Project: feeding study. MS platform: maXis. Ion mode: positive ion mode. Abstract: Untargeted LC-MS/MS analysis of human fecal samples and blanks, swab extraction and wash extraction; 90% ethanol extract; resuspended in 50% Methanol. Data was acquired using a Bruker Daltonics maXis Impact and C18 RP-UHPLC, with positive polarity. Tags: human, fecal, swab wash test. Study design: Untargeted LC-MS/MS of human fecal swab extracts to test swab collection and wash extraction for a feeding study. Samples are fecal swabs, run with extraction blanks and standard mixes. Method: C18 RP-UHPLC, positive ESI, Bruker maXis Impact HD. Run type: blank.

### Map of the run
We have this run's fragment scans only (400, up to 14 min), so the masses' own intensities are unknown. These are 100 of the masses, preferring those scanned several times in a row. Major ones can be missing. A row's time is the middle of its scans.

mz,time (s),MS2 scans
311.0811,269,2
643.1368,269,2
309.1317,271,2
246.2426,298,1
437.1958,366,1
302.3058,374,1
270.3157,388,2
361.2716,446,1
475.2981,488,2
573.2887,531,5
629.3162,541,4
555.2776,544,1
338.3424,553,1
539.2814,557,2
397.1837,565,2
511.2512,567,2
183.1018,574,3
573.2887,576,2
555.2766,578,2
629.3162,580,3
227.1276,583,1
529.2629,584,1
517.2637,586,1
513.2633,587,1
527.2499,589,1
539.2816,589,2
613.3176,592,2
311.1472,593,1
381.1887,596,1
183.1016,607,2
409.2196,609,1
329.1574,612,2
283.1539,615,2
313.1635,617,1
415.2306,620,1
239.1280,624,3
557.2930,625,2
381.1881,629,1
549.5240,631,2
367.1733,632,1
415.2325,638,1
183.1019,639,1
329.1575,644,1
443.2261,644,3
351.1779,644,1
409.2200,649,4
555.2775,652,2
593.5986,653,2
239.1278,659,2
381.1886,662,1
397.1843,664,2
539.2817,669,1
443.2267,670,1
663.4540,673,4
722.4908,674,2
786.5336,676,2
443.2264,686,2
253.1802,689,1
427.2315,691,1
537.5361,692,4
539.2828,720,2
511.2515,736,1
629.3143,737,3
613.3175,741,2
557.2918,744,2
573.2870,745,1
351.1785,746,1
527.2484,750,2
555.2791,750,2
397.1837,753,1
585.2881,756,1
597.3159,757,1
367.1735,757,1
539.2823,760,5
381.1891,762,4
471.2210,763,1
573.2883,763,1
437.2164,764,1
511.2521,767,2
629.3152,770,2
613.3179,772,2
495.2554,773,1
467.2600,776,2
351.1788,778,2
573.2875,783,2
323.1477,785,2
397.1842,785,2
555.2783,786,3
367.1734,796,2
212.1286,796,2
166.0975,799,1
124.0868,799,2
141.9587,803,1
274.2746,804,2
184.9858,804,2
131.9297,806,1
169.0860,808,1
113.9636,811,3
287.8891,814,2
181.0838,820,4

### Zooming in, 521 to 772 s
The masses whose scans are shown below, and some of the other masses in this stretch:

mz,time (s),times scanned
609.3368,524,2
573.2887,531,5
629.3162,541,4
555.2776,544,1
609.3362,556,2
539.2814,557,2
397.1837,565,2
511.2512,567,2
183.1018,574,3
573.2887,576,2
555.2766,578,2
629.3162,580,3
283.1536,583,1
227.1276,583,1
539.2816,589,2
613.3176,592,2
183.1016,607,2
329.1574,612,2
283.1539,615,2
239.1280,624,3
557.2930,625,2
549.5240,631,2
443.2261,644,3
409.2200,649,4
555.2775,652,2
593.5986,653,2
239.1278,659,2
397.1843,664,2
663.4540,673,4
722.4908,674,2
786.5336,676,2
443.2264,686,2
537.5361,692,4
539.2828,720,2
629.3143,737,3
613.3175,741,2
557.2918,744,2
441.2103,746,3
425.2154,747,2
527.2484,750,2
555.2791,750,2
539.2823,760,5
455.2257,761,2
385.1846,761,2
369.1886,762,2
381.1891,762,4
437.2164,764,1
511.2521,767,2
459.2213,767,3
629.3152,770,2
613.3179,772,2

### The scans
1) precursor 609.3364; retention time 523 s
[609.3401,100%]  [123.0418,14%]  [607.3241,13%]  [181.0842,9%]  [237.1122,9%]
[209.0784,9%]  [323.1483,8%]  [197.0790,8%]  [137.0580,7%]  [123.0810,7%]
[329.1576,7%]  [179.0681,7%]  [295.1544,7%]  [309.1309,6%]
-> Ranked ion formulas (unconfirmed): C34H50NaO8+ 0.09. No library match.

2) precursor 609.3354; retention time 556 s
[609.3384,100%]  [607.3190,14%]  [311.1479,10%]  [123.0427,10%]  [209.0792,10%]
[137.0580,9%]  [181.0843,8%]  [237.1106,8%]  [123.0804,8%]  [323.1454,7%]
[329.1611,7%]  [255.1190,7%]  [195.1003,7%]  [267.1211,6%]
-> Ranked ion formulas (unconfirmed): C34H50NaO8+ 0.09. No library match.

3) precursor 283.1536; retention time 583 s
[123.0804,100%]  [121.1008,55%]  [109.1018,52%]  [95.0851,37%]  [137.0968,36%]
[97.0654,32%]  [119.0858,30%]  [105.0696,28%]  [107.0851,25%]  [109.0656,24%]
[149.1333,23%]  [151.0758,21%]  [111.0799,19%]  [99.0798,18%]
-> Likely artemisinin, CC1CCC2C(C)C(=O)OC3OC4(C)CCC1C32OO4 (C15H22O5, [M+H]+).
Ranked candidates for C15H22O5 [M+H]+:
- 72% artemisinin, CC1CCC2C(C)C(=O)OC3OC4(C)CCC1C32OO4
- 5% CC1CCC2CC(=O)OC3(C)OC4(C)CCC1C23OO4
- 4% CC1CCC23OOC(C)(O2)C2OC3(C1)C(C)C(=O)C2C
- 3% CC1COC2OC3(C)CCC4C(C)C(=O)CC1C24OO3
- 16% not listed
Peaks:
- 151.0758 = C9H11O2+ (loss of C6H12O3)
- 149.1333 = C11H17+ (loss of C4H6O5)
- 119.0858 = C9H11+ (loss of C6H12O5)
- 111.0799 = C7H11O+ (loss of C8H12O4)
- 109.1018 = C8H13+ (loss of C7H10O5)
- 109.0656 = C7H9O+ (loss of C8H14O4)
- 107.0851 = C8H11+ (loss of C7H12O5)
- 105.0696 = C8H9+ (loss of C7H14O5)
- 99.0798 = C6H11O+ (loss of C9H12O4)
- 97.0654 = C6H9O+ (loss of C9H14O4)
- 95.0851 = C7H11+ (loss of C8H12O5)

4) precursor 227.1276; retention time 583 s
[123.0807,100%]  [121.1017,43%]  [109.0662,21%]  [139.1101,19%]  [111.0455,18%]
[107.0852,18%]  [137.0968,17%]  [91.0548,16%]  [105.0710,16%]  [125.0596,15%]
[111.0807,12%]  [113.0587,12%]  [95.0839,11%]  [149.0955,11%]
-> Likely formula C12H18O4 ([M+H]+, ion C12H19O4+).
Peaks:
- 149.0955 = C10H13O+ (loss of C2H6O3)
- 139.1101 = C9H15O+ (loss of C3H4O3)
- 125.0596 = C7H9O2+ (loss of C5H10O2)
- 113.0587 = C6H9O2+ (loss of C6H10O2)
- 111.0807 = C7H11O+ (loss of C5H8O3)
- 111.0455 = C6H7O2+ (loss of C6H12O2)
- 109.0662 = C7H9O+ (loss of C5H10O3)
- 107.0852 = C8H11+ (loss of C4H8O4)
- 105.0710 = C8H9+ (loss of C4H10O4)
- 95.0839 = C7H11+ (loss of C5H8O4)
- 91.0548 = C7H7+ (loss of C5H12O4)

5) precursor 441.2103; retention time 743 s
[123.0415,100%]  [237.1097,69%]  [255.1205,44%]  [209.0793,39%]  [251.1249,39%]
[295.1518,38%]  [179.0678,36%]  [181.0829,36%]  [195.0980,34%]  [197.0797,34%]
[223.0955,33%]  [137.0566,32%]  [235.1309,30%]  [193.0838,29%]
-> No formula scored well. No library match.

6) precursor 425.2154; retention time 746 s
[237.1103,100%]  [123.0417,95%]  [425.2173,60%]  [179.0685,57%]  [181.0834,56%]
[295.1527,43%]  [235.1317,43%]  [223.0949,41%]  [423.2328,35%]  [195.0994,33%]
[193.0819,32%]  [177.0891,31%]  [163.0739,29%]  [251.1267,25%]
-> Likely formula C20H34O8 ([M+Na]+, ion C20H34NaO8+).

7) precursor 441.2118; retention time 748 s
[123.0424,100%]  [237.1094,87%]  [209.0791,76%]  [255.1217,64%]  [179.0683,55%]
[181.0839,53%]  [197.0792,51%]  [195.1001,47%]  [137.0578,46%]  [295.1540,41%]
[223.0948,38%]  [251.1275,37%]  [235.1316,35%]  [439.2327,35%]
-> No formula scored well. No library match.

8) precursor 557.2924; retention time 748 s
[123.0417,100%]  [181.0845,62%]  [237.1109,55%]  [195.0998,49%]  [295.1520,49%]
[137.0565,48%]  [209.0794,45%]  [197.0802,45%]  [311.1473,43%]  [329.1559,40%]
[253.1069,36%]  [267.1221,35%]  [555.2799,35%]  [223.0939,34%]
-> Ranked ion formulas (unconfirmed): C26H46NaO11+ 0.12. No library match.

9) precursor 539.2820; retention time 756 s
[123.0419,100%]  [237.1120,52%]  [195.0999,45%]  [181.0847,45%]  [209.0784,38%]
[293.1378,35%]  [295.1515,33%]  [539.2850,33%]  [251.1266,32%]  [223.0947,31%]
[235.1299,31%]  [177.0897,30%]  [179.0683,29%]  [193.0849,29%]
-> Ranked ion formulas (unconfirmed): C26H44NaO10+ 0.11. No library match.

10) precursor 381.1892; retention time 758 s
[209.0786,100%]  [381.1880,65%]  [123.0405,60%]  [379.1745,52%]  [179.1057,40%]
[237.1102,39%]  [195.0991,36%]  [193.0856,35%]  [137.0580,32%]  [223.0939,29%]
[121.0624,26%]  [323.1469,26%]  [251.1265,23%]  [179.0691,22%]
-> Likely formula C18H30O7 ([M+Na]+, ion C18H30NaO7+). A better scan would help confirm this.

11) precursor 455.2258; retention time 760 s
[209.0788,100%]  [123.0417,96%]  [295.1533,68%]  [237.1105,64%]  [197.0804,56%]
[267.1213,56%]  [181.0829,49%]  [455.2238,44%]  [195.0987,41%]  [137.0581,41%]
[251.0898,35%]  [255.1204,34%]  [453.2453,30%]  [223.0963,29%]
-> Likely formula C21H36O9 ([M+Na]+, ion C21H36NaO9+).
Peaks:
- 455.2238 = C21H36NaO9+ (precursor)
- 251.0898 = C11H16NaO5+

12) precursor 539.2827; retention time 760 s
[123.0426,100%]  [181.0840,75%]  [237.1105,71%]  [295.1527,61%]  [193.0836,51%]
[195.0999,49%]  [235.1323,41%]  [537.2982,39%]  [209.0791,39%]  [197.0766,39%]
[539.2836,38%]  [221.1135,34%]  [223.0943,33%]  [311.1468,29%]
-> Ranked ion formulas (unconfirmed): C26H44NaO10+ 0.13. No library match.

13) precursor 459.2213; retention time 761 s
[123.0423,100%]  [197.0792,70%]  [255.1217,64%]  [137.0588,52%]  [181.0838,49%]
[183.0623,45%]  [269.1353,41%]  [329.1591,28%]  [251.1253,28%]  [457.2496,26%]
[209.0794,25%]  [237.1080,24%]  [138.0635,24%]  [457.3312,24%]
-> Ion formula probably C20H36NaO10+. Another ion of the same compound would help confirm this.
Peaks:
- 269.1353 = C12H22NaO5+ (loss of C8H14O5)

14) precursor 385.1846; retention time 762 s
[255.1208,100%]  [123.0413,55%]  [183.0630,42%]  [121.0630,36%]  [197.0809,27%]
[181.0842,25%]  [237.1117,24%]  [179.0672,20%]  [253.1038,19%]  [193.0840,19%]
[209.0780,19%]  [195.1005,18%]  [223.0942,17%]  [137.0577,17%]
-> Ion formula probably C17H30NaO8+.
Peaks:
- 253.1038 = C11H18NaO5+ (loss of C6H12O3)

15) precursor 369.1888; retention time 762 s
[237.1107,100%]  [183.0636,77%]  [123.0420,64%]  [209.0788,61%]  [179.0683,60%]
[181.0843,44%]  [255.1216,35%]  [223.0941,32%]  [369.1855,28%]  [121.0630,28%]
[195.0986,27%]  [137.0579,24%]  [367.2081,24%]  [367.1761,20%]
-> Likely formula C17H30O7 ([M+Na]+, ion C17H30NaO7+). A better scan would help confirm this.

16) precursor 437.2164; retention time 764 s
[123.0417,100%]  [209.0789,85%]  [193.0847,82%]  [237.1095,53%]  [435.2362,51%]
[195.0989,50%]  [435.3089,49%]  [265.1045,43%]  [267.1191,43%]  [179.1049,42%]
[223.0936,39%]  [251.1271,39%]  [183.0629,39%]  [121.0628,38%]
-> Likely formula C21H34O8 ([M+Na]+, ion C21H34NaO8+). A better scan would help confirm this.

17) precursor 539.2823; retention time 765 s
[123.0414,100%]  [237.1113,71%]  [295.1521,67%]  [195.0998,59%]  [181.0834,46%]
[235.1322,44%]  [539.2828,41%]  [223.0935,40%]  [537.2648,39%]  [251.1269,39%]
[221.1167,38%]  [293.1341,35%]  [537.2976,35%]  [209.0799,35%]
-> Ranked ion formulas (unconfirmed): C26H44NaO10+ 0.11. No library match.

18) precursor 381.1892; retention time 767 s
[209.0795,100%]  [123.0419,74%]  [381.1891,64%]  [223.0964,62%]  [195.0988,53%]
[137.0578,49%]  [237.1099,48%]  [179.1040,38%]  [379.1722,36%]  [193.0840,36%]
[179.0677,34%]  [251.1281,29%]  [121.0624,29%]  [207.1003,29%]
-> Likely formula C18H30O7 ([M+Na]+, ion C18H30NaO7+). A better scan would help confirm this.

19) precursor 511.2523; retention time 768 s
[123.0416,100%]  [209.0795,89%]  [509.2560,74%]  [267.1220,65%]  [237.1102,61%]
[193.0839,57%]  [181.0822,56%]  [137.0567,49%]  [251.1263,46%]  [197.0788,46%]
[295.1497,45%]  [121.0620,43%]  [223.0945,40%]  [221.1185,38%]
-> Ion formula probably C22H35N6O8+. This spectrum alone may not be enough to confirm it.
Peaks:
- 221.1185 = C13H17O3+

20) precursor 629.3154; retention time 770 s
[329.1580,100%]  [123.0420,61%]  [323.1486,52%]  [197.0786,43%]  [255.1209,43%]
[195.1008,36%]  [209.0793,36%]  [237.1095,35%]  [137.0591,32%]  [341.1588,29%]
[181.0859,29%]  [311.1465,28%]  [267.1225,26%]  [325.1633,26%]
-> Ranked ion formulas (unconfirmed): C29H50NaO13+ 0.11. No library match.

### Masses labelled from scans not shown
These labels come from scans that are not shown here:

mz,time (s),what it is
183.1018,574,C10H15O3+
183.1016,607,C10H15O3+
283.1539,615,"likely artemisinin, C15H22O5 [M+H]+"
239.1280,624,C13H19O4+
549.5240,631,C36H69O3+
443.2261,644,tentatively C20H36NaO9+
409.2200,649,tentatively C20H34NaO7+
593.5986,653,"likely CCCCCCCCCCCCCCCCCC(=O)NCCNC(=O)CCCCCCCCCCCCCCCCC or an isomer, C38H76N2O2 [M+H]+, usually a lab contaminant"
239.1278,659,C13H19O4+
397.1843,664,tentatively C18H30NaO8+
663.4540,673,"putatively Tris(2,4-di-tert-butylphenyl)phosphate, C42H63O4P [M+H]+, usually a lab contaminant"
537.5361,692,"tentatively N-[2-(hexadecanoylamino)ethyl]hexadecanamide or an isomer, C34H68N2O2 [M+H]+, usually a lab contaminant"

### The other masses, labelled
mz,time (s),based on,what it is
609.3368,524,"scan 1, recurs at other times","not assigned (perhaps background, or a peak's tail)"
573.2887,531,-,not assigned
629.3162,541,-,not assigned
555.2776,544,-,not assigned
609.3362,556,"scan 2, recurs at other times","not assigned (perhaps background, or a peak's tail)"
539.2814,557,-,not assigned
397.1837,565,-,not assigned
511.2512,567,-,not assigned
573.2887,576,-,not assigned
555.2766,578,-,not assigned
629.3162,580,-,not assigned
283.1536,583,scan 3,"likely artemisinin, C15H22O5 [M+H]+"
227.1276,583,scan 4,probably C12H18O4 [M+H]+
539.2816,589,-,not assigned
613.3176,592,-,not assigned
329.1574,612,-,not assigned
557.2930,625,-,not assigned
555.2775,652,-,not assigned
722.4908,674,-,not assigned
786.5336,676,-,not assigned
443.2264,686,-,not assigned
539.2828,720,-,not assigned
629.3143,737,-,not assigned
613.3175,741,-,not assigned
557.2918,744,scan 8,not assigned
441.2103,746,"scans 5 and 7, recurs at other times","not assigned (perhaps background, or a peak's tail)"
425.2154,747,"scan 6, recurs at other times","probably C20H34O8 [M+Na]+ (perhaps background, or a peak's tail)"
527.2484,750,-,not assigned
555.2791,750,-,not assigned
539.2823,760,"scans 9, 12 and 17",not assigned
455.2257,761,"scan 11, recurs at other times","probably C21H36O9 [M+Na]+ (perhaps background, or a peak's tail)"
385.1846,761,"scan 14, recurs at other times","tentatively C17H30NaO8+ (perhaps background, or a peak's tail)"
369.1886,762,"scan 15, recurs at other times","probably C17H30O7 [M+Na]+ (perhaps background, or a peak's tail)"
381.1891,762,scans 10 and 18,probably C18H30O7 [M+Na]+
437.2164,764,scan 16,probably C21H34O8 [M+Na]+
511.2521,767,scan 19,tentatively C22H35N6O8+
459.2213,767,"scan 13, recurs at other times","tentatively C20H36NaO10+ (perhaps background, or a peak's tail)"
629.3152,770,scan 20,not assigned
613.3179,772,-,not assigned